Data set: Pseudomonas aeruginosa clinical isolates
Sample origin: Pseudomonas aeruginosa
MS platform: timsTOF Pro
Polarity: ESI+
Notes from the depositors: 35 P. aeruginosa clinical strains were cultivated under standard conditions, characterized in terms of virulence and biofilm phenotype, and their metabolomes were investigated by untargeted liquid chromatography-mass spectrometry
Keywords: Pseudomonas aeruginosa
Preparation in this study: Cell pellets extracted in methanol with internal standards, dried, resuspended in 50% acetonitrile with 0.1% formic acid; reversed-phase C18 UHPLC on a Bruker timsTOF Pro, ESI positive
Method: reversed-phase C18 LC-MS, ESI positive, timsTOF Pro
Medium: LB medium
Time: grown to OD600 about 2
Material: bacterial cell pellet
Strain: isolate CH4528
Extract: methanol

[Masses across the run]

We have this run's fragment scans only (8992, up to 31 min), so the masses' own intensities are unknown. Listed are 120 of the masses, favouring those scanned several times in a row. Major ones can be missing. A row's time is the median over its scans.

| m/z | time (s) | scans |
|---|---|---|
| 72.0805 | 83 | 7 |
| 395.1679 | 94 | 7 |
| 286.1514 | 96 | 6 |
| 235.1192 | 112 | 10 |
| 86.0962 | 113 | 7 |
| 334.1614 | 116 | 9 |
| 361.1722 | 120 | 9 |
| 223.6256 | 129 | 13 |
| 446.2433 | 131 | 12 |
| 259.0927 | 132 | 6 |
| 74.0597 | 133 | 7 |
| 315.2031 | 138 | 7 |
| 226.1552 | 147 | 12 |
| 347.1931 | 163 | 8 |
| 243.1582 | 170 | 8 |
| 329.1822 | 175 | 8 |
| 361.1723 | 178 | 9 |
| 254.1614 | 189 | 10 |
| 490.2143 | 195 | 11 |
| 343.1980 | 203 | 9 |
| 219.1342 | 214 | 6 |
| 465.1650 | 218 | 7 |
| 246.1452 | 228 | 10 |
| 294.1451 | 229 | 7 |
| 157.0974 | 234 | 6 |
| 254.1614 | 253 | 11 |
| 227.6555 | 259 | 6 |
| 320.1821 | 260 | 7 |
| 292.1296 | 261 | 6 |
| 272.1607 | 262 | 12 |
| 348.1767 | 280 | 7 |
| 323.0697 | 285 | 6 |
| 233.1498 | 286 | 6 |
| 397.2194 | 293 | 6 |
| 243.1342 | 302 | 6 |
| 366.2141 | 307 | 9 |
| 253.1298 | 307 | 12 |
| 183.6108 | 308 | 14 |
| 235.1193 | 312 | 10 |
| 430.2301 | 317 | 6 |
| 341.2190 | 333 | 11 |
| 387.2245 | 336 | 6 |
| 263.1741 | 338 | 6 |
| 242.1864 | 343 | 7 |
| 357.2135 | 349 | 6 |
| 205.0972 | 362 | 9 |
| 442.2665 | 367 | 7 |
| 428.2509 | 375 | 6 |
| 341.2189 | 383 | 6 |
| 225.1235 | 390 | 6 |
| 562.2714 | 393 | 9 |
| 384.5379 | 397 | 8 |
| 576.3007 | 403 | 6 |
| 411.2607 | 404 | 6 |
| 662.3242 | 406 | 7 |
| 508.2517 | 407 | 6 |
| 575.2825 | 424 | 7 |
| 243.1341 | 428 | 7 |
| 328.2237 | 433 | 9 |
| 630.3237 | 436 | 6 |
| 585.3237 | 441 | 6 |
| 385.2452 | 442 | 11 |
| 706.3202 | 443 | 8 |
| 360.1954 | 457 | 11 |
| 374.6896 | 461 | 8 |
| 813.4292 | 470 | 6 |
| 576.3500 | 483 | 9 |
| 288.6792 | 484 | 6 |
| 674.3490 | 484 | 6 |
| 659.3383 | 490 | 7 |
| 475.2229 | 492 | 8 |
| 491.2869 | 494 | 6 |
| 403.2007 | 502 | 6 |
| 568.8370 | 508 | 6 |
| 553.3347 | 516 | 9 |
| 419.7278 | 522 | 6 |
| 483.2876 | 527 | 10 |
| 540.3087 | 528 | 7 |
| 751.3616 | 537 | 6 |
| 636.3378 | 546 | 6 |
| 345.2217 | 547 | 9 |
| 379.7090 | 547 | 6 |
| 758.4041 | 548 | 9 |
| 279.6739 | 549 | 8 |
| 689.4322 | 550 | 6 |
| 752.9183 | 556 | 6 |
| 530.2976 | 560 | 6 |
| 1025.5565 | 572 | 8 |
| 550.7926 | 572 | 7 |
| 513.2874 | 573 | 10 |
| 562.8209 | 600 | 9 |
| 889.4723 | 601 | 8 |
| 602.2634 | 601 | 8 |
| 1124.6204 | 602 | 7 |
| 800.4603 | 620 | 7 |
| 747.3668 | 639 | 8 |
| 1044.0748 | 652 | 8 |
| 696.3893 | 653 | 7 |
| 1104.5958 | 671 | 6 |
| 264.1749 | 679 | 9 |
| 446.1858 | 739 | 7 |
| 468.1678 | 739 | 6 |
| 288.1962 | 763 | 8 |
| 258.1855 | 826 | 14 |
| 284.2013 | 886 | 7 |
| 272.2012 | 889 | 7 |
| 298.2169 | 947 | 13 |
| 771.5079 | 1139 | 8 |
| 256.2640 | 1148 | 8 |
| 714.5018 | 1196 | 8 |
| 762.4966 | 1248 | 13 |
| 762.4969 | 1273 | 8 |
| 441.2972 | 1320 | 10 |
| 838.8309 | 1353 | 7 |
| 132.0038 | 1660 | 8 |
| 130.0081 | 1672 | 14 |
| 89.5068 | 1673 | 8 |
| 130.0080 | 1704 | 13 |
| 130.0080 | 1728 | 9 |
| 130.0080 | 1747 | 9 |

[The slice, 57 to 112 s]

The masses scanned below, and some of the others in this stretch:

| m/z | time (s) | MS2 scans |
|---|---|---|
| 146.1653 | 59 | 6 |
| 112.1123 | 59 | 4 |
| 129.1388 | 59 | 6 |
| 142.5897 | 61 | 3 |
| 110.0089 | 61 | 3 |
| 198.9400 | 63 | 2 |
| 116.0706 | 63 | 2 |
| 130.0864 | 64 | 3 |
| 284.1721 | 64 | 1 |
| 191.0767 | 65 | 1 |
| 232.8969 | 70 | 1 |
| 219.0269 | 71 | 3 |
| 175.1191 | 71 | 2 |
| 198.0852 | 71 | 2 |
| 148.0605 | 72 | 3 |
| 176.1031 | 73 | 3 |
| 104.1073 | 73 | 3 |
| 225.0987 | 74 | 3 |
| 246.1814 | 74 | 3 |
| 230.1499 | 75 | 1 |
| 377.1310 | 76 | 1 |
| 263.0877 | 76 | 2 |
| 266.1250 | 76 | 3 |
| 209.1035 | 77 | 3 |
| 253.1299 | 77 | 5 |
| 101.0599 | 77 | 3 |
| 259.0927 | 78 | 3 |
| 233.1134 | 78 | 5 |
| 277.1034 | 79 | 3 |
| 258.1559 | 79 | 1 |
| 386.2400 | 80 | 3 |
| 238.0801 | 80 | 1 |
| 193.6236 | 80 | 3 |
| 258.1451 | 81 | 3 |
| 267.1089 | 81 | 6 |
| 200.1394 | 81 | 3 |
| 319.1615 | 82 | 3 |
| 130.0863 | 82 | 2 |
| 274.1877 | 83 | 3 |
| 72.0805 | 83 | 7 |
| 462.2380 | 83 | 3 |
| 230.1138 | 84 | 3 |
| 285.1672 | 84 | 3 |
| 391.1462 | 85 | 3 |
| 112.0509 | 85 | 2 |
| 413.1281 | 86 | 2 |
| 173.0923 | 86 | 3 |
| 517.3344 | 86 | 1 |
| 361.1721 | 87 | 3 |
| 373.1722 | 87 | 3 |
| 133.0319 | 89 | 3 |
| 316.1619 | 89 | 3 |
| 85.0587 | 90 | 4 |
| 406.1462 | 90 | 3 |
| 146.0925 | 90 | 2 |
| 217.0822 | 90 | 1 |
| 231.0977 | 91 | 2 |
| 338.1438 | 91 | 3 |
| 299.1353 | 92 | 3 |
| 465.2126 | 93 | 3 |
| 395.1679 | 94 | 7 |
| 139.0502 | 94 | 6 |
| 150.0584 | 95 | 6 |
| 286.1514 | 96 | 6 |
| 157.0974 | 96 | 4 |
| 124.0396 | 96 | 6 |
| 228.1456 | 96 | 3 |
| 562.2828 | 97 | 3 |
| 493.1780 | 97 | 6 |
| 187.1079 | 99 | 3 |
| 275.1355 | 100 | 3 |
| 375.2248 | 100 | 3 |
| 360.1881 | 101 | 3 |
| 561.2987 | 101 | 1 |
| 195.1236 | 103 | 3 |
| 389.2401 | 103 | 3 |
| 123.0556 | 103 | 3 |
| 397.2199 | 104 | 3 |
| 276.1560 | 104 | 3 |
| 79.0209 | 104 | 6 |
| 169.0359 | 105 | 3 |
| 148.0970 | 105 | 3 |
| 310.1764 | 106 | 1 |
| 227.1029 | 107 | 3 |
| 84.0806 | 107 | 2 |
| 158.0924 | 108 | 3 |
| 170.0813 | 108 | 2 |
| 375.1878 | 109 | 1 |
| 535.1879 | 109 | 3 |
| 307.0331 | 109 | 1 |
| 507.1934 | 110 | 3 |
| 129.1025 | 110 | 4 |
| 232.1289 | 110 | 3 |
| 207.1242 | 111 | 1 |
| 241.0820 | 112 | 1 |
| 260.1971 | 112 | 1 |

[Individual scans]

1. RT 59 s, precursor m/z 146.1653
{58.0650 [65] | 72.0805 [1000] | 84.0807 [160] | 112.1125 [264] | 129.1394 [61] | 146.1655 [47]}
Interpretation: Neutral formula C7H19N3 ([M+H]+); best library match spermidine, SMILES NCCCCNCCCN. (Organic nitrogen compounds > Organonitrogen compounds).
Peak assignments:
- 146.1655 C7H20N3+ precursor
- 129.1394 C7H17N2+ loss of NH3
- 72.0805 C4H10N+ from *CCCCN
- 58.0650 C3H8N+ loss of C4H12N2

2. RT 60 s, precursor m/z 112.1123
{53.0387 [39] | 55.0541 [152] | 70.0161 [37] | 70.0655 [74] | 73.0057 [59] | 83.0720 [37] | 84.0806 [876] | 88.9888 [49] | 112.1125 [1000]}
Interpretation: The ion is C7H14N+. Estimated probability 1.00.
Peak assignments:
- 112.1125 C7H14N+ precursor
- 84.0806 C5H10N+ loss of C2H4
- 70.0655 C4H8N+ loss of C3H6
- 55.0541 C4H7+ loss of C3H7N
- 53.0387 C4H5+ loss of C3H9N
Chance of each structure for C7H14N [M]+:
- 4-azoniaspiro[3.4]octane, C1CC[N+]2(C1)CCC2, p=0.15
- not listed, p=0.85

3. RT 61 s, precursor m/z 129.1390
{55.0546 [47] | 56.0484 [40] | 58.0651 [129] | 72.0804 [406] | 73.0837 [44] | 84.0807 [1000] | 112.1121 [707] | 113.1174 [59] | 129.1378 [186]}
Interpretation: Appears at about the same time as scan 1, and together they fit one molecule, C7H19N3, as [M+H]+ there and [M+H-NH3]+ here. That would make the ion C7H17N2+.
Peak assignments:
- 129.1378 C7H17N2+ precursor
- 112.1121 C7H14N+ loss of NH3
- 84.0807 C5H10N+ loss of C2H7N
- 72.0804 C4H10N+ loss of C3H7N
- 58.0651 C3H8N+ loss of C4H9N
- 55.0546 C4H7+ loss of C3H10N2
Chance of each structure for C7H16N2 [M+H]+:
- 3-pyrrolidin-1-ylpropan-1-amine, NCCCN1CCCC1, p=0.38
- not listed, p=0.62

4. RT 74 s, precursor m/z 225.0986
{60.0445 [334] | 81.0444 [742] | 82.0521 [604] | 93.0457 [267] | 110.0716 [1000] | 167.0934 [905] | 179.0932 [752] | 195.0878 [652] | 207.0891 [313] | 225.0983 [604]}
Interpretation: Level 3: related to the [M+H]+ ion of Ser-His, NC(CO)C(=O)NC(Cc1cnc[nH]1)C(=O)O, with -H2O (-18.0106 Da). That gives C9H13N4O3+. Treat the relationship as a lead only.
Peak assignments:
- 225.0983 C9H13N4O3+ precursor
- 195.0878 C8H11N4O2+ loss of CH2O
- 179.0932 C8H11N4O+ loss of CH2O2
- 167.0934 C7H11N4O+ loss of C2H2O2
- 110.0716 C5H8N3+ loss of C4H5NO3
- 93.0457 C5H5N2+ loss of C4H8N2O3
- 81.0444 C4H5N2+ loss of C5H8N2O3
- 60.0445 C2H6NO+ loss of C7H7N3O2

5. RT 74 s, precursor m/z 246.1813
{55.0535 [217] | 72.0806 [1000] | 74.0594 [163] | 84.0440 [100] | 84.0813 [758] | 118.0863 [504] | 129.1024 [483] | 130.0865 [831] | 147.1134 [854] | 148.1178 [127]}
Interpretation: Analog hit: isoleucyl-lysine | CCC(C)C(N)C(=O)NC(CCCCN)C(=O)O | [M+H]+ | delta -14.0157 | -CH2. Formula C11H23N3O3, [M+H]+. Reads as one CH2 fewer (demethylated form or lower homolog). The link is tentative.
Peak assignments:
- 147.1134 C6H15N2O2+ loss of C5H9NO
- 130.0865 C6H12NO2+ loss of C5H12N2O
- 129.1024 C6H13N2O+ loss of C5H11NO2
- 118.0863 C5H12NO2+ loss of C6H12N2O
- 84.0813 C5H10N+ loss of C6H14N2O3
- 84.0440 C4H6NO+ loss of C7H18N2O2
- 74.0594 C3H8NO+ loss of C8H16N2O2
- 72.0806 C4H10N+ loss of C7H14N2O3
- 55.0535 C4H7+ loss of C7H17N3O3

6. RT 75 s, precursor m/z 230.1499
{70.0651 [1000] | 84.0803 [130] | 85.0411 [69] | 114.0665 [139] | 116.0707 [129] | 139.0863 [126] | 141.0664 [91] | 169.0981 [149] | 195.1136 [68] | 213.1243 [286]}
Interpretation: Tentative composition C10H20N3O3+. Estimated probability 0.52.
Peak assignments:
- 213.1243 C10H17N2O3+ loss of NH3
- 195.1136 C10H15N2O2+ loss of H2O + NH3
- 169.0981 C8H13N2O2+ loss of C2H7NO
- 141.0664 C6H9N2O2+ loss of C4H11NO
- 139.0863 C7H11N2O+ loss of C3H9NO2
- 116.0707 C5H10NO2+ loss of C5H10N2O
- 114.0665 C4H8N3O+ loss of C6H12O2
- 84.0803 C5H10N+ loss of C5H10N2O3
- 70.0651 C4H8N+ loss of C6H12N2O3

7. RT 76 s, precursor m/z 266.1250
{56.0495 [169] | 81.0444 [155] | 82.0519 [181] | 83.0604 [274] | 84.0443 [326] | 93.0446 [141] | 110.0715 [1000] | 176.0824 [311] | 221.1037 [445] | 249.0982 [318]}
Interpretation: Ion C11H16N5O3+, likely [M+H]+ of C11H15N5O3; structure open. Estimated probability 0.84. Likely class: Carboxylic acids and derivatives.
Peak assignments:
- 249.0982 C11H13N4O3+ loss of NH3
- 221.1037 C10H13N4O2+ loss of CH3NO
- 176.0824 C9H10N3O+ loss of C2H6N2O2
- 110.0715 C5H8N3+ loss of C6H8N2O3
- 93.0446 C5H5N2+ loss of C6H11N3O3
- 84.0443 C4H6NO+ loss of C7H10N4O2
- 83.0604 C4H7N2+ loss of C7H9N3O3
- 81.0444 C4H5N2+ loss of C7H11N3O3
- 56.0495 C3H6N+
Chance of each structure:
- NC(=O)CCC1NC(=O)C(Cc2cnc[nH]2)NC1=O as [M+H]+ (in silico), p=0.16
- NC(=O)C(Cc1cnc[nH]1)NC(=O)C1CCC(=O)N1 as [M+H]+, p=0.06
- glutaminylhistidine, NC(=O)CCC(N)C(=O)NC(Cc1cnc[nH]1)C(=O)O as [M+H-H2O]+, p=0.03
- not listed, p=0.75

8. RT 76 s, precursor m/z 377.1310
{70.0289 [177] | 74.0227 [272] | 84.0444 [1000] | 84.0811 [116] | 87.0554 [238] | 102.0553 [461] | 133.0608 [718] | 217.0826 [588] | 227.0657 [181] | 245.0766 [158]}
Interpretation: Ion C13H21N4O9+, likely [M+H]+ of C13H20N4O9; structure open. Estimated probability 0.95.
Peak assignments:
- 245.0766 C9H13N2O6+ loss of C4H8N2O3
- 227.0657 C9H11N2O5+ loss of C4H10N2O4
- 217.0826 C8H13N2O5+ loss of C5H8N2O4
- 133.0608 C4H9N2O3+
- 102.0553 C4H8NO2+
- 87.0554 C3H7N2O+
- 84.0811 C5H10N+
- 84.0444 C4H6NO+
- 70.0289 C3H4NO+
Chance of each structure for C13H20N4O9 [M+H]+:
- Asp-Glu-Asn, NC(=O)CC(NC(=O)C(CCC(=O)O)NC(=O)C(N)CC(=O)O)C(=O)O, p=0.46
- Glu-Asp-Asn, NC(=O)CC(NC(=O)C(CC(=O)O)NC(=O)C(N)CCC(=O)O)C(=O)O, p=0.03
- not listed, p=0.51

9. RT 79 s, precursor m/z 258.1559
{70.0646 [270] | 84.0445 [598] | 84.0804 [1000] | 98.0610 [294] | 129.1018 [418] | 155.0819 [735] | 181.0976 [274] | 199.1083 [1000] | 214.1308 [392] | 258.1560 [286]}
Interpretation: Ion C10H20N5O3+, likely [M+H]+ of C10H19N5O3; structure open. Estimated probability 0.78.
Peak assignments:
- 258.1560 C10H20N5O3+ precursor
- 214.1308 C8H16N5O2+ loss of C2H4O
- 199.1083 C9H15N2O3+ loss of CH5N3
- 181.0976 C9H13N2O2+ loss of CH7N3O
- 155.0819 C7H11N2O2+ loss of C3H9N3O
- 129.1018 C6H13N2O+ loss of C4H7N3O2
- 98.0610 C5H8NO+ loss of C5H12N4O2
- 84.0804 C5H10N+ loss of C5H10N4O3
- 84.0445 C4H6NO+ loss of C6H14N4O2
- 70.0646 C4H8N+ loss of C6H12N4O3
Chance of each structure for C10H19N5O3 [M+H]+:
- CC(O)C1NC(=O)C(CCCNC(=N)N)NC1=O (in silico), p=0.16
- not listed, p=0.84

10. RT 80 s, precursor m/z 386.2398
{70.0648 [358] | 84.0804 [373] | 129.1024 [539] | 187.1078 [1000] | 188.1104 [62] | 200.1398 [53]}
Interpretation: Ion C17H32N5O5+, likely [M+H]+ of C17H31N5O5; structure open. Estimated probability 0.99. Likely class: Polypeptides.
Peak assignments:
- 200.1398 C9H18N3O2+ loss of C8H14N2O3
- 187.1078 C8H15N2O3+ loss of C9H17N3O2
- 129.1024 C6H13N2O+
- 84.0804 C5H10N+
- 70.0648 C4H8N+
Chance of each structure for C17H31N5O5 [M+H]+:
- CC(NC(=O)C1CCCN1C(=O)C(C)NC(=O)C(N)CCCCN)C(=O)O (in silico), p=0.14
- CC(N)C(=O)NC(CCCCN)C(=O)N1CCCC1C(=O)NC(C)C(=O)O (in silico), p=0.03
- not listed, p=0.83

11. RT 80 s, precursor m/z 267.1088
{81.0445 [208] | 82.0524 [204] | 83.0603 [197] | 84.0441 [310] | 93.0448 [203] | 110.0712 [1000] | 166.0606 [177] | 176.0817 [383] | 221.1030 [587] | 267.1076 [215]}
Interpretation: The ion is C11H15N4O4+. Estimated probability 1.00. Likely class: Carboxylic acids and derivatives.
Peak assignments:
- 267.1076 C11H15N4O4+ precursor
- 221.1030 C10H13N4O2+ loss of CH2O2
- 176.0817 C9H10N3O+ loss of C2H5NO3
- 166.0606 C7H8N3O2+ loss of C4H7NO2
- 110.0712 C5H8N3+ loss of C6H7NO4
- 93.0448 C5H5N2+ loss of C6H10N2O4
- 84.0441 C4H6NO+ loss of C7H9N3O3
- 83.0603 C4H7N2+ loss of C7H8N2O4
- 81.0445 C4H5N2+ loss of C7H10N2O4
Chance of each structure for C11H14N4O4 [M+H]+:
- O=C(O)CCC1NC(=O)C(Cc2cnc[nH]2)NC1=O (in silico), p=0.08
- O=C1CCC(C(=O)NC(Cc2cnc[nH]2)C(=O)O)N1, p=0.03
- not listed, p=0.89

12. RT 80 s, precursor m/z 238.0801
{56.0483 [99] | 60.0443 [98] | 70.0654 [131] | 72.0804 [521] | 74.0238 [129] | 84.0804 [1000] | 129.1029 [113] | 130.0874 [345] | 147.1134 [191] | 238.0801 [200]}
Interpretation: The ion is C8H13N3NaO4+. Another ion of the same compound would help confirm this. Estimated probability 0.95.
Peak assignments:
- 238.0801 C8H13N3NaO4+ precursor
- 129.1029 C6H13N2O+ loss of C2NNaO3
- 84.0804 C5H10N+ loss of C3H3N2NaO4
- 74.0238 C2H4NO2+ loss of C6H9N2NaO2
- 72.0804 C4H10N+ loss of C4H3N2NaO4
- 70.0654 C4H8N+ loss of C4H5N2NaO4
- 60.0443 C2H6NO+ loss of C6H7N2NaO3

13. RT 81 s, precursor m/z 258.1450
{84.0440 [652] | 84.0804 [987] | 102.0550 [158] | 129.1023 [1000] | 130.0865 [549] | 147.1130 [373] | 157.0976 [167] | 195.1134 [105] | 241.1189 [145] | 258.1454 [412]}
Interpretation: The ion is C11H20N3O4+. Estimated probability 1.00. Likely class: Carboxylic acids and derivatives.
Peak assignments:
- 258.1454 C11H20N3O4+ precursor
- 241.1189 C11H17N2O4+ loss of NH3
- 195.1134 C10H15N2O2+ loss of CH5NO2
- 157.0976 C7H13N2O2+ loss of C4H7NO2
- 147.1130 C6H15N2O2+ loss of C5H5NO2
- 130.0865 C6H12NO2+ loss of C5H8N2O2
- 129.1023 C6H13N2O+ loss of C5H7NO3
- 102.0550 C4H8NO2+ loss of C7H12N2O2
- 84.0804 C5H10N+ loss of C6H10N2O4
- 84.0440 C4H6NO+ loss of C7H14N2O3

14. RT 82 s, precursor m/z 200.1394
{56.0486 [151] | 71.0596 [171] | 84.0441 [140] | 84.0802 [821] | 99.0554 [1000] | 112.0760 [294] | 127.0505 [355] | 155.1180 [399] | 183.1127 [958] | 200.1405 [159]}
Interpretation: The ion is C9H18N3O2+. Estimated probability 0.99. Likely class: Carboxylic acids and derivatives.
Peak assignments:
- 200.1405 C9H18N3O2+ precursor
- 183.1127 C9H15N2O2+ loss of NH3
- 155.1180 C8H15N2O+ loss of CH3NO
- 127.0505 C5H7N2O2+ loss of C4H11N
- 112.0760 C6H10NO+ loss of C3H8N2O
- 99.0554 C4H7N2O+ loss of C5H11NO
- 84.0802 C5H10N+ loss of C4H8N2O2
- 84.0441 C4H6NO+ loss of C5H12N2O
- 71.0596 C3H7N2+ loss of C6H11NO2
- 56.0486 C3H6N+ loss of C6H12N2O2
Chance of each structure for C9H17N3O2 [M+H]+:
- 3-(4-aminobutyl)-6-methylpiperazine-2,5-dione, CC1NC(=O)C(CCCCN)NC1=O, p=0.27
- not listed, p=0.73

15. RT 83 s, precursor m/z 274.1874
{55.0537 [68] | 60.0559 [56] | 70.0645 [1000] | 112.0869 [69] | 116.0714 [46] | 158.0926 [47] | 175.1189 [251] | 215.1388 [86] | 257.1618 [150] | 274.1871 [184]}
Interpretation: Ion C11H24N5O3+, likely [M+H]+ of C11H23N5O3; structure open. Estimated probability 0.96. Likely class: Carboxylic acids and derivatives.
Peak assignments:
- 274.1871 C11H24N5O3+ precursor
- 257.1618 C11H21N4O3+ loss of NH3
- 215.1388 C10H19N2O3+ loss of CH5N3
- 175.1189 C6H15N4O2+ loss of C5H9NO
- 158.0926 C6H12N3O2+ loss of C5H12N2O
- 116.0714 C5H10NO2+ loss of C6H14N4O
- 112.0869 C5H10N3+ loss of C6H14N2O3
- 70.0645 C4H8N+
- 55.0537 C4H7+
Chance of each structure for C11H23N5O3 [M+H]+:
- Arg-Val, CC(C)C(NC(=O)C(N)CCCNC(=N)N)C(=O)O, p=0.20
- not listed, p=0.80

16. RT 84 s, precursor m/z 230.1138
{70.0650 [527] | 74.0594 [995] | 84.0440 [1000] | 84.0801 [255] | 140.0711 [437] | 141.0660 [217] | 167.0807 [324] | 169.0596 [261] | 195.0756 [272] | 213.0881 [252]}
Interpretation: The ion is C9H16N3O4+. Estimated probability 0.96.
Peak assignments:
- 213.0881 C9H13N2O4+ loss of NH3
- 167.0807 C8H11N2O2+ loss of CH5NO2
- 141.0660 C6H9N2O2+ loss of C3H7NO2
- 140.0711 C7H10NO2+ loss of C2H6N2O2
- 84.0801 C5H10N+ loss of C4H6N2O4
- 84.0440 C4H6NO+ loss of C5H10N2O3
- 74.0594 C3H8NO+ loss of C6H8N2O3
- 70.0650 C4H8N+ loss of C5H8N2O4

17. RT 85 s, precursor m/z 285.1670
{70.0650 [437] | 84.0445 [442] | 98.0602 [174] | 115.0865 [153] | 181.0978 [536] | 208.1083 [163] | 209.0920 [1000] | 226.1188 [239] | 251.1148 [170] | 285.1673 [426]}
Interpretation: Ion C11H21N6O3+, likely [M+H]+ of C11H20N6O3; structure open. Estimated probability 0.84. Likely class: Carboxylic acids and derivatives.
Peak assignments:
- 285.1673 C11H21N6O3+ precursor
- 226.1188 C10H16N3O3+ loss of CH5N3
- 208.1083 C10H14N3O2+ loss of CH7N3O
- 181.0978 C9H13N2O2+ loss of C2H8N4O
- 115.0865 C5H11N2O+ loss of C6H10N4O2
- 98.0602 C5H8NO+ loss of C6H13N5O2
- 84.0445 C4H6NO+
- 70.0650 C4H8N+
Chance of each structure for C11H20N6O3 [M+H]+:
- N=C(N)NCCCC1NC(=O)C(CCC(N)=O)NC1=O (in silico), p=0.14
- not listed, p=0.86

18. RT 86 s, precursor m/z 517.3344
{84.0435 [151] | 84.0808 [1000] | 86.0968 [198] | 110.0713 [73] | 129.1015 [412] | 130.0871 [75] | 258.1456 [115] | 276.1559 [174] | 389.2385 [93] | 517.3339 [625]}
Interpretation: Ion C23H45N6O7+, likely [M+H]+ of C23H44N6O7; structure open. Estimated probability 0.94. Likely class: Polypeptides.
Peak assignments:
- 517.3339 C23H45N6O7+ precursor
- 389.2385 C17H33N4O6+ loss of C6H12N2O
- 276.1559 C11H22N3O5+
- 258.1456 C11H20N3O4+
- 130.0871 C6H12NO2+
- 110.0713 C5H8N3+
- 86.0968 C5H12N+
- 84.0808 C5H10N+

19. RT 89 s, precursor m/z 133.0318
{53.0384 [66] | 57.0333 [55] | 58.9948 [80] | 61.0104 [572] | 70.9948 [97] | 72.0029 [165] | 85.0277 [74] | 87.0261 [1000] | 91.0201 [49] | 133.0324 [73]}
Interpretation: Ion C5H9O2S+, likely [M+H]+ of C5H8O2S; structure open. Estimated probability 0.91.
Peak assignments:
- 133.0324 C5H9O2S+ precursor
- 87.0261 C4H7S+ loss of CH2O2
- 85.0277 C4H5O2+ loss of CH4S
- 70.9948 C3H3S+ loss of C2H6O2
- 61.0104 C2H5S+ loss of C3H4O2
- 58.9948 C2H3S+ loss of C3H6O2
- 57.0333 C3H5O+ loss of C2H4OS
- 53.0384 C4H5+ loss of CH4O2S
Chance of each structure for C5H8O2S [M+H]+:
- 3-methylsulfanyloxolan-2-one, CSC1CCOC1=O, p=0.42
- not listed, p=0.58

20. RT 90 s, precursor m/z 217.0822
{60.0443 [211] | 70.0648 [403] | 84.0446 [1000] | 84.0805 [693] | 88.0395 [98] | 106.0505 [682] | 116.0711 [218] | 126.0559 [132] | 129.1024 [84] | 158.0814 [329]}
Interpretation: Ion C8H13N2O5+, likely [M+H]+ of C8H12N2O5; structure open. Estimated probability 0.83. Likely class: Carboxylic acids and derivatives.
Peak assignments:
- 158.0814 C7H12NO3+ loss of CHNO2
- 129.1024 C6H13N2O+ loss of C2O4
- 126.0559 C6H8NO2+ loss of C2H5NO3
- 116.0711 C5H10NO2+ loss of C3H3NO3
- 106.0505 C3H8NO3+ loss of C5H5NO2
- 88.0395 C3H6NO2+ loss of C5H7NO3
- 84.0805 C5H10N+ loss of C3H3NO5
- 84.0446 C4H6NO+ loss of C4H7NO4
- 70.0648 C4H8N+ loss of C4H5NO5
- 60.0443 C2H6NO+ loss of C6H7NO4
Chance of each structure:
- O=C1CCC(C(=O)NC(CO)C(=O)O)N1 as [M+H]+, p=0.43
- H-glu-ser-oh, NC(CCC(=O)O)C(=O)NC(CO)C(=O)O as [M+H-H2O]+, p=0.07
- not listed, p=0.50

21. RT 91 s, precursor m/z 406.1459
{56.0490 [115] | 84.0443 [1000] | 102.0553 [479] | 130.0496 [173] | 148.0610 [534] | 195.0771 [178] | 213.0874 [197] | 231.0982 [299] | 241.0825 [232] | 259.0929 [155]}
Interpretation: Ion C15H24N3O10+, likely [M+H]+ of C15H23N3O10; structure open. Estimated probability 0.98.
Peak assignments:
- 259.0929 C10H15N2O6+ loss of C5H9NO4
- 241.0825 C10H13N2O5+ loss of C5H11NO5
- 231.0982 C9H15N2O5+ loss of C6H9NO5
- 213.0874 C9H13N2O4+ loss of C6H11NO6
- 195.0771 C9H11N2O3+
- 148.0610 C5H10NO4+
- 130.0496 C5H8NO3+
- 102.0553 C4H8NO2+
- 84.0443 C4H6NO+
- 56.0490 C3H6N+
Chance of each structure for C15H23N3O10 [M+H]+:
- H-Glu-Glu-Glu-OH, NC(CCC(=O)O)C(=O)NC(CCC(=O)O)C(=O)NC(CCC(=O)O)C(=O)O, p=0.49
- NC(CCC(=O)O)C(=O)OC(=O)CCC(N)C(=O)OC(=O)C(N)CCC(=O)O, p=0.03
- not listed, p=0.48

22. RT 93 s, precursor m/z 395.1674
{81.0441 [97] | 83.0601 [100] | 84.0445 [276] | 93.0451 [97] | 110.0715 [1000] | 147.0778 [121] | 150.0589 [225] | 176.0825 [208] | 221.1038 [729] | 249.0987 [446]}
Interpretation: Ion C16H23N6O6+, likely [M+H]+ of C16H22N6O6; structure open. Estimated probability 0.89. Likely class: Polypeptides.
Peak assignments:
- 249.0987 C11H13N4O3+ loss of C5H10N2O3
- 221.1038 C10H13N4O2+ loss of C6H10N2O4
- 176.0825 C9H10N3O+
- 110.0715 C5H8N3+
- 93.0451 C5H5N2+
- 84.0445 C4H6NO+
- 83.0601 C4H7N2+
- 81.0441 C4H5N2+
Chance of each structure:
- NC(=O)CCC(NC(=O)C(Cc1cnc[nH]1)NC(=O)C1CCC(=O)N1)C(=O)O as [M+H]+ (in silico), p=0.17
- NC(=O)CCC(NC(=O)C(Cc1cnc[nH]1)NC(=O)C(N)CCC(=O)O)C(=O)O as [M+H-H2O]+, p=0.11
- not listed, p=0.72

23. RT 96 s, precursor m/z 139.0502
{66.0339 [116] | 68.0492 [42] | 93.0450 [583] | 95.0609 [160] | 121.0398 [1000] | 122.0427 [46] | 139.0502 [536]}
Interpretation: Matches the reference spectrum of Urocanic acid. Formula C6H6N2O2, ion [M+H]+, structure O=C(O)C=Cc1c[nH]cn1. Belongs to Organoheterocyclic compounds / Azoles.
Peak assignments:
- 139.0502 C6H7N2O2+ precursor
- 121.0398 C6H5N2O+ loss of H2O
- 95.0609 C5H7N2+ loss of CO2
- 93.0450 C5H5N2+ loss of CH2O2
- 68.0492 C4H6N+ loss of C2HNO2
- 66.0339 C4H4N+ loss of C2H3NO2

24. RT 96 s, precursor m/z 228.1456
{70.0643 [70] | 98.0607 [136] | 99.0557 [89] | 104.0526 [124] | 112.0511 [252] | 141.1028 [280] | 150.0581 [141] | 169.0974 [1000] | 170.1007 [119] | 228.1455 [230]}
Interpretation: Ion C9H18N5O2+, likely [M+H]+ of C9H17N5O2; structure open. Estimated probability 0.98. Likely class: Carboxylic acids and derivatives.
Peak assignments:
- 228.1455 C9H18N5O2+ precursor
- 169.0974 C8H13N2O2+ loss of CH5N3
- 141.1028 C7H13N2O+ loss of C2H5N3O
- 112.0511 C4H6N3O+ loss of C5H12N2O
- 99.0557 C4H7N2O+ loss of C5H11N3O
- 98.0607 C5H8NO+ loss of C4H10N4O
- 70.0643 C4H8N+ loss of C5H10N4O2

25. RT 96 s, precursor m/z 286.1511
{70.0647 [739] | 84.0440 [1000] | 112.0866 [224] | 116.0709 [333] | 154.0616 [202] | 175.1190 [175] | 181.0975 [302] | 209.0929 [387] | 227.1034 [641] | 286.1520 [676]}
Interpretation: Ion C11H20N5O4+, likely [M+H]+ of C11H19N5O4; structure open. Estimated probability 0.89. Likely class: Carboxylic acids and derivatives.
Peak assignments:
- 286.1520 C11H20N5O4+ precursor
- 227.1034 C10H15N2O4+ loss of CH5N3
- 209.0929 C10H13N2O3+ loss of CH7N3O
- 181.0975 C9H13N2O2+ loss of C2H7N3O2
- 175.1190 C6H15N4O2+ loss of C5H5NO2
- 154.0616 C6H8N3O2+ loss of C5H12N2O2
- 116.0709 C5H10NO2+ loss of C6H10N4O2
- 112.0866 C5H10N3+ loss of C6H10N2O4
- 84.0440 C4H6NO+
- 70.0647 C4H8N+
Chance of each structure for C11H19N5O4 [M+H]+:
- NC(N)=NCCCC(NC(=O)C1CCC(=O)N1)C(=O)O, p=0.16
- not listed, p=0.84

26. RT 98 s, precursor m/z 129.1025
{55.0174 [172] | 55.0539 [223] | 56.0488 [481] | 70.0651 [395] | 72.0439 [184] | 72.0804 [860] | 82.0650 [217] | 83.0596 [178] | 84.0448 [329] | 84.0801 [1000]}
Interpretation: The ion is C6H13N2O+. Possibly formed in the source. Estimated probability 0.98.
Peak assignments:
- 84.0801 C5H10N+ loss of CH3NO
- 84.0448 C4H6NO+ loss of C2H7N
- 83.0596 C4H7N2+ loss of C2H6O
- 82.0650 C5H8N+ loss of CH5NO
- 72.0804 C4H10N+ loss of C2H3NO
- 72.0439 C3H6NO+ loss of C3H7N
- 70.0651 C4H8N+ loss of C2H5NO
- 56.0488 C3H6N+ loss of C3H7NO
- 55.0539 C4H7+ loss of C2H6N2O
- 55.0174 C3H3O+ loss of C3H10N2

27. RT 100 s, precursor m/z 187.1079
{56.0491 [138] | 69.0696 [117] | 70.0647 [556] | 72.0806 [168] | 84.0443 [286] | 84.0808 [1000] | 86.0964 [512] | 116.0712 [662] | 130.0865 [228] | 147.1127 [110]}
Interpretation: Ion C8H15N2O3+, likely [M+H]+ of C8H14N2O3; structure open. Estimated probability 0.94. Likely class: Carboxylic acids and derivatives.
Peak assignments:
- 130.0865 C6H12NO2+ loss of C2H3NO
- 116.0712 C5H10NO2+ loss of C3H5NO
- 86.0964 C5H12N+ loss of C3H3NO3
- 84.0808 C5H10N+ loss of C3H5NO3
- 84.0443 C4H6NO+ loss of C4H9NO2
- 72.0806 C4H10N+ loss of C4H5NO3
- 70.0647 C4H8N+ loss of C4H7NO3
- 69.0696 C5H9+ loss of C3H6N2O3
- 56.0491 C3H6N+ loss of C5H9NO3
Chance of each structure for C8H14N2O3 [M+H]+:
- Alanyl-proline, CC(N)C(=O)N1CCCC1C(=O)O, p=0.46
- not listed, p=0.54

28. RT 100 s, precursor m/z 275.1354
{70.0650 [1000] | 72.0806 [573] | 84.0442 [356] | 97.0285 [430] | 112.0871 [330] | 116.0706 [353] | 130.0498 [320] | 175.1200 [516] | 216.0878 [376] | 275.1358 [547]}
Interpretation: [M+H]+ of C10H18N4O5; a weak lead is 5-carbamimidamido-2-(3-carboxypropanoylamino)pentanoic acid, NC(N)=NCCCC(NC(=O)CCC(=O)O)C(=O)O or something close to it. Estimated probability 0.55. Likely class: Carboxylic acids and derivatives.
Peak assignments:
- 275.1358 C10H19N4O5+ precursor
- 216.0878 C9H14NO5+ loss of CH5N3
- 175.1200 C6H15N4O2+ loss of C4H4O3
- 130.0498 C5H8NO3+ loss of C5H11N3O2
- 116.0706 C5H10NO2+ loss of C5H9N3O3
- 112.0871 C5H10N3+ loss of C5H9NO5
- 97.0285 C5H5O2+ loss of C5H14N4O3
- 84.0442 C4H6NO+ loss of C6H13N3O4
- 72.0806 C4H10N+
- 70.0650 C4H8N+

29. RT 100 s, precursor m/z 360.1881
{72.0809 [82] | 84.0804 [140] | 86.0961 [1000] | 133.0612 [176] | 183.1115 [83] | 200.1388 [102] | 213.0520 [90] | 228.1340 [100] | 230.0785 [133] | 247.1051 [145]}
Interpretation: [M+H]+ of C14H25N5O6; a weak lead is Ile-Asn-Asn, CCC(C)C(N)C(=O)NC(CC(N)=O)C(=O)NC(CC(N)=O)C(=O)O or something close to it. Estimated probability 0.52. Likely class: Polypeptides.
Peak assignments:
- 230.0785 C10H14O6+•
- 228.1340 C10H18N3O3+ loss of C4H8N2O3
- 200.1388 C9H18N3O2+ loss of C5H8N2O4
- 133.0612 C4H9N2O3+
- 86.0961 C5H12N+
- 84.0804 C5H10N+
- 72.0809 C4H10N+
Chance of each structure for C14H25N5O6 [M+H]+:
- Ile-Asn-Asn, CCC(C)C(N)C(=O)NC(CC(N)=O)C(=O)NC(CC(N)=O)C(=O)O, p=0.35
- not listed, p=0.65

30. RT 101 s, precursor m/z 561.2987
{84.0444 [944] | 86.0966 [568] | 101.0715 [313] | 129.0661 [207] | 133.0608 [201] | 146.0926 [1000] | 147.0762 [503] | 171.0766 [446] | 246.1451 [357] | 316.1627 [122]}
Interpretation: Small ions: 171.0766 C7H11N2O3+, 147.0762 C5H11N2O3+, 146.0926 C5H12N3O2+, 129.0661 C5H9N2O2+, 101.0715 C4H9N2O+, 86.0966 C5H12N+, 84.0444 C4H6NO+. Possible markers: 86.0966 (leucine or isoleucine immonium), 84.0444 (glutamate or glutamine fragment).

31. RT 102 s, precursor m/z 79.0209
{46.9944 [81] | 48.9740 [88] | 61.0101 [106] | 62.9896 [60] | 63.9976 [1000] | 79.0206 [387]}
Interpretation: Likely Dimethyl sulfoxide, C[S+](C)[O-] (C2H6OS, [M+H]+). Estimated probability 0.78.
Peak assignments:
- 79.0206 C2H7OS+ precursor
- 62.9896 CH3OS+ loss of CH4
- 61.0101 C2H5S+ loss of H2O
- 48.9740 HOS+ loss of C2H6
- 46.9944 CH3S+ loss of CH4O
Chance of each structure for C2H6OS [M+H]+:
- Dimethyl sulfoxide, C[S+](C)[O-], p=0.78
- not listed, p=0.22

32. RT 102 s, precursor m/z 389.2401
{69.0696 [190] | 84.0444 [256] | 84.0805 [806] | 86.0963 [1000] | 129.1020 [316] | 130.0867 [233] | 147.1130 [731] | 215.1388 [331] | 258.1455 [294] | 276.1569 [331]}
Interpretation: [M+H]+ of C17H32N4O6; a weak lead is glutamylleucyllysine, CC(C)CC(NC(=O)C(N)CCC(=O)O)C(=O)NC(CCCCN)C(=O)O or something close to it. Estimated probability 0.52. Likely class: Polypeptides.
Peak assignments:
- 258.1455 C11H20N3O4+ loss of C6H13NO2
- 215.1388 C10H19N2O3+ loss of C7H14N2O3
- 147.1130 C6H15N2O2+
- 130.0867 C6H12NO2+
- 129.1020 C6H13N2O+
- 86.0963 C5H12N+
- 84.0805 C5H10N+
- 84.0444 C4H6NO+
- 69.0696 C5H9+
Chance of each structure for C17H32N4O6 [M+H]+:
- glutamylleucyllysine, CC(C)CC(NC(=O)C(N)CCC(=O)O)C(=O)NC(CCCCN)C(=O)O, p=0.21
- leucylglutamyllysine, CC(C)CC(N)C(=O)NC(CCC(=O)O)C(=O)NC(CCCCN)C(=O)O, p=0.09
- glutamylisoleucyllysine, CCC(C)C(NC(=O)C(N)CCC(=O)O)C(=O)NC(CCCCN)C(=O)O, p=0.06
- IEK, CCC(C)C(N)C(=O)NC(CCC(=O)O)C(=O)NC(CCCCN)C(=O)O, p=0.04
- not listed, p=0.60

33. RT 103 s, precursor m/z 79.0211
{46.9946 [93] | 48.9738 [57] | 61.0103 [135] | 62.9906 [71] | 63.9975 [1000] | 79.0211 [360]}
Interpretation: Likely Dimethyl sulfoxide, C[S+](C)[O-] (C2H6OS, [M+H]+). Estimated probability 0.78.
Peak assignments:
- 79.0211 C2H7OS+ precursor
- 62.9906 CH3OS+ loss of CH4
- 61.0103 C2H5S+ loss of H2O
- 48.9738 HOS+ loss of C2H6
- 46.9946 CH3S+ loss of CH4O
Chance of each structure for C2H6OS [M+H]+:
- Dimethyl sulfoxide, C[S+](C)[O-], p=0.78
- not listed, p=0.22

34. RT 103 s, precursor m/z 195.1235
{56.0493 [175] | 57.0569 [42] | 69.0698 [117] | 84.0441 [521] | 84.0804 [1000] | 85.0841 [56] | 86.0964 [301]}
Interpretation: Candidate ion formulas, none certain: C9H15N4O+, score 0.35. Small ions: 86.0964 C5H12N+, 84.0804 C5H10N+, 84.0441 C4H6NO+, 56.0493 C3H6N+. Possible markers: 86.0964 (leucine or isoleucine immonium), 84.0804 (lysine or pipecolate immonium), 84.0441 (glutamate or glutamine fragment).

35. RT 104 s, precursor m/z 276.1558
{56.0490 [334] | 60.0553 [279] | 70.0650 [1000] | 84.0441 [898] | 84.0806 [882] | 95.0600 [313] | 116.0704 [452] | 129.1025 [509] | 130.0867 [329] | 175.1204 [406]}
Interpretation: Ion C11H22N3O5+, likely [M+H]+ of C11H21N3O5; structure open. Estimated probability 0.76. Likely class: Carboxylic acids and derivatives. This scan alone may not settle the call.
Peak assignments:
- 130.0867 C6H12NO2+ loss of C5H10N2O3
- 129.1025 C6H13N2O+ loss of C5H9NO4
- 116.0704 C5H10NO2+ loss of C6H12N2O3
- 95.0600 C5H7N2+ loss of C6H15NO5
- 84.0806 C5H10N+ loss of C6H12N2O5
- 84.0441 C4H6NO+ loss of C7H16N2O4
- 70.0650 C4H8N+
- 56.0490 C3H6N+
Chance of each structure for C11H21N3O5 [M+H]+:
- gamma-Glutamyllysine, NCCCCC(NC(=O)CCC(N)C(=O)O)C(=O)O, p=0.15
- lysylglutamic acid, NCCCCC(N)C(=O)NC(CCC(=O)O)C(=O)O, p=0.13
- NC(CCCCNC(=O)CCC(N)C(=O)O)C(=O)O, p=0.08
- H-Glu-Lys-OH, NCCCCC(NC(=O)C(N)CCC(=O)O)C(=O)O, p=0.04
- not listed, p=0.60

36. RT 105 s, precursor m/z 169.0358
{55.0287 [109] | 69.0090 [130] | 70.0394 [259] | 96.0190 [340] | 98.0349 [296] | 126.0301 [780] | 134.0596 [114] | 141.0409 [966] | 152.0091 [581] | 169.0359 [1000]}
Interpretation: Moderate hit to Uric acid, O=c1[nH]c(=O)c2[nH]c(=O)[nH]c2[nH]1; C5H4N4O3 as [M+H]+. The formula is firmer than the structure. Class: Imidazopyrimidines.
Peak assignments:
- 169.0359 C5H5N4O3+ precursor
- 141.0409 C4H5N4O2+ loss of CO
- 126.0301 C4H4N3O2+ loss of HNCO
- 98.0349 C3H4N3O+ loss of C2HNO2
- 96.0190 C3H2N3O+ loss of C2H3NO2
- 69.0090 C2HN2O+ loss of C3H4N2O2
- 55.0287 C2H3N2+ loss of C3H2N2O3

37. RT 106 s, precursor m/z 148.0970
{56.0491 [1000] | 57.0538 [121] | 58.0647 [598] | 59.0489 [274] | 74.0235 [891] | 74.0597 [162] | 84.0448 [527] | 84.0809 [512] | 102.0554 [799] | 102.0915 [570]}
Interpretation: The ion is C6H14NO3+. Estimated probability 1.00. Likely class: Carboxylic acids and derivatives.
Peak assignments:
- 102.0915 C5H12NO+ loss of CH2O2
- 102.0554 C4H8NO2+ loss of C2H6O
- 84.0809 C5H10N+ loss of CH2O2 + H2O
- 84.0448 C4H6NO+
- 74.0597 C3H8NO+ loss of C3H6O2
- 74.0235 C2H4NO2+ loss of C4H10O
- 59.0489 C3H7O+ loss of C3H7NO2
- 58.0647 C3H8N+ loss of C3H6O3
- 56.0491 C3H6N+ loss of C3H8O3

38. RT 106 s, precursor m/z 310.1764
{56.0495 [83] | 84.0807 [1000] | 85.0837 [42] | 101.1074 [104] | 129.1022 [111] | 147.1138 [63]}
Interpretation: Ion C15H24N3O4+, likely [M+H]+ of C15H23N3O4; structure open. Estimated probability 0.96. Likely class: Carboxylic acids and derivatives.
Peak assignments:
- 147.1138 C6H15N2O2+ loss of C9H9NO2
- 129.1022 C6H13N2O+ loss of C9H11NO3
- 101.1074 C5H13N2+
- 84.0807 C5H10N+
- 56.0495 C3H6N+
Chance of each structure for C15H23N3O4 [M+H]+:
- H-Lys-Tyr-OH, NCCCCC(N)C(=O)NC(Cc1ccc(O)cc1)C(=O)O, p=0.49
- tyrosyllysine, NCCCCC(NC(=O)C(N)Cc1ccc(O)cc1)C(=O)O, p=0.07
- not listed, p=0.44

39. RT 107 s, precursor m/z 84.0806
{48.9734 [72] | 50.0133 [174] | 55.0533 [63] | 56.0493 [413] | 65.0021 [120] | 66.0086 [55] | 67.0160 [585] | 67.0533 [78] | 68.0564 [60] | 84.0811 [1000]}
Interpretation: Tentative composition C5H10N+. This spectrum alone may not be enough to confirm it.

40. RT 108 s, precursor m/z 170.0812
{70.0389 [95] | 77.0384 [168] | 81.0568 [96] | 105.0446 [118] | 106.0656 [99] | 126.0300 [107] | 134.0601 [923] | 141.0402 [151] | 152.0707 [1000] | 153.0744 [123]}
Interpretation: Ion C8H12NO3+, likely [M+H]+ of C8H11NO3; structure open. Estimated probability 0.99.
Peak assignments:
- 152.0707 C8H10NO2+ loss of H2O
- 134.0601 C8H8NO+ loss of 2 H2O
- 106.0656 C7H8N+ loss of CH2O2 + H2O
- 77.0384 C6H5+ loss of C2H7NO3
Chance of each structure for C8H11NO3 [M+H]+:
- pyridoxine, Cc1ncc(CO)c(CO)c1O, p=0.49
- 5,6-bis(hydroxymethyl)-2-methylpyridin-3-ol, Cc1nc(CO)c(CO)cc1O, p=0.08
- 2,5-bis(hydroxymethyl)-4-methylpyridin-3-ol, Cc1c(CO)cnc(CO)c1O, p=0.04
- 3,5-bis(hydroxymethyl)-6-methyl-1H-pyridin-2-one, Cc1[nH]c(=O)c(CO)cc1CO, p=0.04
- [4,5-bis(hydroxymethyl)-3-pyridinyl]methanol, OCc1cncc(CO)c1CO, p=0.04
- not listed, p=0.31

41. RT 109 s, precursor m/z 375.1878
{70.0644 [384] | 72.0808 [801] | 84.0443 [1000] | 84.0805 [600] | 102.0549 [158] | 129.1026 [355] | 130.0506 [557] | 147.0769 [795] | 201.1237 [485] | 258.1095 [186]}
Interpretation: Ion C15H27N4O7+, likely [M+H]+ of C15H26N4O7; structure open. Estimated probability 0.95.
Peak assignments:
- 258.1095 C10H16N3O5+ loss of C5H11NO2
- 201.1237 C9H17N2O3+ loss of C6H10N2O4
- 147.0769 C5H11N2O3+
- 130.0506 C5H8NO3+
- 129.1026 C6H13N2O+
- 102.0549 C4H8NO2+
- 84.0805 C5H10N+
- 84.0443 C4H6NO+
- 72.0808 C4H10N+
- 70.0644 C4H8N+

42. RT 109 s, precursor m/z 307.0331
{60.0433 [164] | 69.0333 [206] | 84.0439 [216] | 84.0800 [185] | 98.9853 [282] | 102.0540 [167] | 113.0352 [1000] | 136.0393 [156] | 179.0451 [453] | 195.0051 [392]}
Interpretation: Ion C9H12N2O8P+, likely [M+H]+ of C9H11N2O8P; structure open. Estimated probability 0.81.
Peak assignments:
- 195.0051 C5H8O6P+ loss of C4H4N2O2
- 179.0451 C8H7N2O3+ loss of CH5O5P
- 136.0393 C7H6NO2+ loss of C2H6NO6P
- 113.0352 C4H5N2O2+ loss of C5H7O6P
- 98.9853 H4O4P+
- 84.0800 C5H10N+
- 84.0439 C4H6NO+
- 69.0333 C4H5O+

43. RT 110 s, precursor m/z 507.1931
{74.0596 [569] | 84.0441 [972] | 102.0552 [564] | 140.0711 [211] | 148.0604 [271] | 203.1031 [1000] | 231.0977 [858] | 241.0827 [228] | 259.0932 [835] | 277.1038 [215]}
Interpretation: Ion C19H31N4O12+, likely [M+H]+ of C19H30N4O12; structure open. Estimated probability 1.00. Likely class: Polypeptides.
Peak assignments:
- 277.1038 C10H17N2O7+
- 259.0932 C10H15N2O6+
- 241.0827 C10H13N2O5+
- 231.0977 C9H15N2O5+
- 203.1031 C8H15N2O4+
- 148.0604 C5H10NO4+
- 140.0711 C7H10NO2+
- 102.0552 C4H8NO2+
- 84.0441 C4H6NO+
- 74.0596 C3H8NO+
Chance of each structure for C19H30N4O12 [M+H]+:
- CC(O)C(N)C(=O)NC(CCC(=O)O)C(=O)NC(CCC(=O)O)C(=O)NC(CCC(=O)O)C(=O)O (in silico), p=0.11
- not listed, p=0.89

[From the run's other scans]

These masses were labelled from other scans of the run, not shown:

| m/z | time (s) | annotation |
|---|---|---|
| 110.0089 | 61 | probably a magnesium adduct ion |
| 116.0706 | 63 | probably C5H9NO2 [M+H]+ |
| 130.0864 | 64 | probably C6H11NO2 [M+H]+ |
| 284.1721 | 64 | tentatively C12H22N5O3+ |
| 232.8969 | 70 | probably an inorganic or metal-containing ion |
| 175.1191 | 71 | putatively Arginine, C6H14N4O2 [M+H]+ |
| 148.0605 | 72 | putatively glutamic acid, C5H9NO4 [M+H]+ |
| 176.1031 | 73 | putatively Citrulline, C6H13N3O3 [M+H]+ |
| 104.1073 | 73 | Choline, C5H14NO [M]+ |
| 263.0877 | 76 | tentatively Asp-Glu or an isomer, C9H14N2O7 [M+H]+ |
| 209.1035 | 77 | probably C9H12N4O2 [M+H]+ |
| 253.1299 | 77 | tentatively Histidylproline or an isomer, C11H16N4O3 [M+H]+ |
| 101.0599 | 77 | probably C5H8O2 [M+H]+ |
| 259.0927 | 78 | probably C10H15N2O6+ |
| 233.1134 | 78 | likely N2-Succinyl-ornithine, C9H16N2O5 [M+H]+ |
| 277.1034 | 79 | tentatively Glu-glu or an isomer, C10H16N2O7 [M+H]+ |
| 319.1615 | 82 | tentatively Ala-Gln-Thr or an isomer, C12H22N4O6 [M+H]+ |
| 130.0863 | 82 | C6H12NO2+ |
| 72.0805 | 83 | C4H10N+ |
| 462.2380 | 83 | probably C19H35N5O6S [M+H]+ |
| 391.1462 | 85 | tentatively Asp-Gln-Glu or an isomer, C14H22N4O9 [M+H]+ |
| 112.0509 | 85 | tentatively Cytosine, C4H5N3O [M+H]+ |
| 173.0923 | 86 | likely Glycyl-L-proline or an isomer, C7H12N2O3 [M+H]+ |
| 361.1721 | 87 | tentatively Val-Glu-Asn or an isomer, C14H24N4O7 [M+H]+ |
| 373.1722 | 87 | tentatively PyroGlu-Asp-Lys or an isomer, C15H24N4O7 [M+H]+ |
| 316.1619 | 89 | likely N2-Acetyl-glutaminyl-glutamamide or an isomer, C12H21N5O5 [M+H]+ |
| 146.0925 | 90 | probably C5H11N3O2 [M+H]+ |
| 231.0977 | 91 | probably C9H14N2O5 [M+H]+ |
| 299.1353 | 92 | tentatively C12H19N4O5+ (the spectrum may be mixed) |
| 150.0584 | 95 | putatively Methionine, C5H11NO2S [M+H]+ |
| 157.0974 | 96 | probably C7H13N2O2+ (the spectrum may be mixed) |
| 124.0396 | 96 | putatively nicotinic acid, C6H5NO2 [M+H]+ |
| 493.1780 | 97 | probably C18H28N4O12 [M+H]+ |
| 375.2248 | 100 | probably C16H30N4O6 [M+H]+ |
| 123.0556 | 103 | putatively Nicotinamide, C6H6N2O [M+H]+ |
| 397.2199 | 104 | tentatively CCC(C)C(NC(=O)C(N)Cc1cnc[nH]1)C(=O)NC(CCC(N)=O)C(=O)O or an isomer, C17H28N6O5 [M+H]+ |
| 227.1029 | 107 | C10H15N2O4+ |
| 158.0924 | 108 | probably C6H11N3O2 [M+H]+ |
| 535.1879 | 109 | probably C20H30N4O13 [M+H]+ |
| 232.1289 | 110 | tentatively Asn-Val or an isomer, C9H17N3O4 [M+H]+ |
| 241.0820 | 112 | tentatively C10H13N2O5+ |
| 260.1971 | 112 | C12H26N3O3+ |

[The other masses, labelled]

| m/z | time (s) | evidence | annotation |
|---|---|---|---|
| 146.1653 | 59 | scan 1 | putatively spermidine, C7H19N3 [M+H]+ |
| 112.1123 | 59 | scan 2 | C7H14N+ |
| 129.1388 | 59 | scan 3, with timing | probably [M+H-NH3]+ of the molecule that gives 146.1653 (putatively spermidine) |
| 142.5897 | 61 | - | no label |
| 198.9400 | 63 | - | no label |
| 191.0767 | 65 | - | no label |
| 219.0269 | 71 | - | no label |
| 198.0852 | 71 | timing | probably [M+Na]+ of the molecule that gives 176.1031 (putatively Citrulline) |
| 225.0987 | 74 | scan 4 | C9H13N4O3+ |
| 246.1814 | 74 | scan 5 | probably C11H23N3O3 [M+H]+ |
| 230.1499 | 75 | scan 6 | tentatively C10H20N3O3+ |
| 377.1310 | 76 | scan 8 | probably C13H20N4O9 [M+H]+ |
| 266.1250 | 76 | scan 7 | probably C11H15N5O3 [M+H]+ |
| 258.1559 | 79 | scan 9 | probably C10H19N5O3 [M+H]+ |
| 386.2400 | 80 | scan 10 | probably C17H31N5O5 [M+H]+ |
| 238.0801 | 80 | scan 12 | probably C8H13N3NaO4+ |
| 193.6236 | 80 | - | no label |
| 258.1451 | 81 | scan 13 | C11H20N3O4+ |
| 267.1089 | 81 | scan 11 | C11H15N4O4+ |
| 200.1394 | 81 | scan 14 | C9H18N3O2+ |
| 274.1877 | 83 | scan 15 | probably C11H23N5O3 [M+H]+ |
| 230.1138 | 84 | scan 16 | C9H16N3O4+ |
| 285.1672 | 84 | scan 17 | probably C11H20N6O3 [M+H]+ |
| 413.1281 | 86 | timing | probably [M+Na]+ of the molecule that gives 391.1462 (tentatively Asp-Gln-Glu or an isomer) |
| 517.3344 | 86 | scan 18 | probably C23H44N6O7 [M+H]+ |
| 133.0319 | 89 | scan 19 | probably C5H8O2S [M+H]+ |
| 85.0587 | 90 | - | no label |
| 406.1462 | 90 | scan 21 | probably C15H23N3O10 [M+H]+ |
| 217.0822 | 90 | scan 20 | probably C8H12N2O5 [M+H]+ |
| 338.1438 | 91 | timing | probably [M+Na]+ of the molecule that gives 316.1619 (likely N2-Acetyl-glutaminyl-glutamamide or an isomer) |
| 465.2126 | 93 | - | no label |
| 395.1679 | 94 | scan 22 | probably C16H22N6O6 [M+H]+ |
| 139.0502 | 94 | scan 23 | putatively Urocanic acid, C6H6N2O2 [M+H]+ |
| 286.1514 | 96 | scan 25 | probably C11H19N5O4 [M+H]+ |
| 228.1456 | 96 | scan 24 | probably C9H17N5O2 [M+H]+ |
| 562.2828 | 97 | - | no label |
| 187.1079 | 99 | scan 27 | probably C8H14N2O3 [M+H]+ |
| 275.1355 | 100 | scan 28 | tentatively 5-carbamimidamido-2-(3-carboxypropanoylamino)pentanoic acid or an isomer, C10H18N4O5 [M+H]+ |
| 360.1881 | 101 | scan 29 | tentatively Ile-Asn-Asn or an isomer, C14H25N5O6 [M+H]+ |
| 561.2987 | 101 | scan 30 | no label |
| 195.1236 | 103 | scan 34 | no label |
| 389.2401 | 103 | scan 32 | tentatively glutamylleucyllysine or an isomer, C17H32N4O6 [M+H]+ |
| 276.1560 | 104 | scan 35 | probably C11H21N3O5 [M+H]+ |
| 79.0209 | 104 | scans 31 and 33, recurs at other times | likely Dimethyl sulfoxide, C2H6OS [M+H]+, usually a lab contaminant (perhaps background, or a peak's tail) |
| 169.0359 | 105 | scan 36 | tentatively Uric acid or an isomer, C5H4N4O3 [M+H]+ |
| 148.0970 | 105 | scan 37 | C6H14NO3+ |
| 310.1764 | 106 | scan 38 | probably C15H23N3O4 [M+H]+ |
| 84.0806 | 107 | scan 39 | tentatively C5H10N+ |
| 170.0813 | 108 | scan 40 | probably C8H11NO3 [M+H]+ |
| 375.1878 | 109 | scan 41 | probably C15H26N4O7 [M+H]+ |
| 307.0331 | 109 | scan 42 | probably C9H11N2O8P [M+H]+ |
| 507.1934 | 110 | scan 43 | probably C19H30N4O12 [M+H]+ |
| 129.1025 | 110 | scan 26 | C6H13N2O+ |
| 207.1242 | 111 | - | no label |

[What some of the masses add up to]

- At 59 s, 2 masses probably come from one molecule, putatively spermidine (C7H19N3): 146.1653 [M+H]+ and 129.1388 [M+H-NH3]+.
- At 73 s, 2 masses probably come from one molecule, putatively Citrulline (C6H13N3O3): 176.1031 [M+H]+ and 198.0852 [M+Na]+.
- At 85 s, 2 masses probably come from one molecule, tentatively Asp-Gln-Glu or an isomer (C14H22N4O9): 391.1462 [M+H]+ and 413.1281 [M+Na]+.
- At 89 s, 2 masses probably come from one molecule, likely N2-Acetyl-glutaminyl-glutamamide or an isomer (C12H21N5O5): 316.1619 [M+H]+ and 338.1438 [M+Na]+.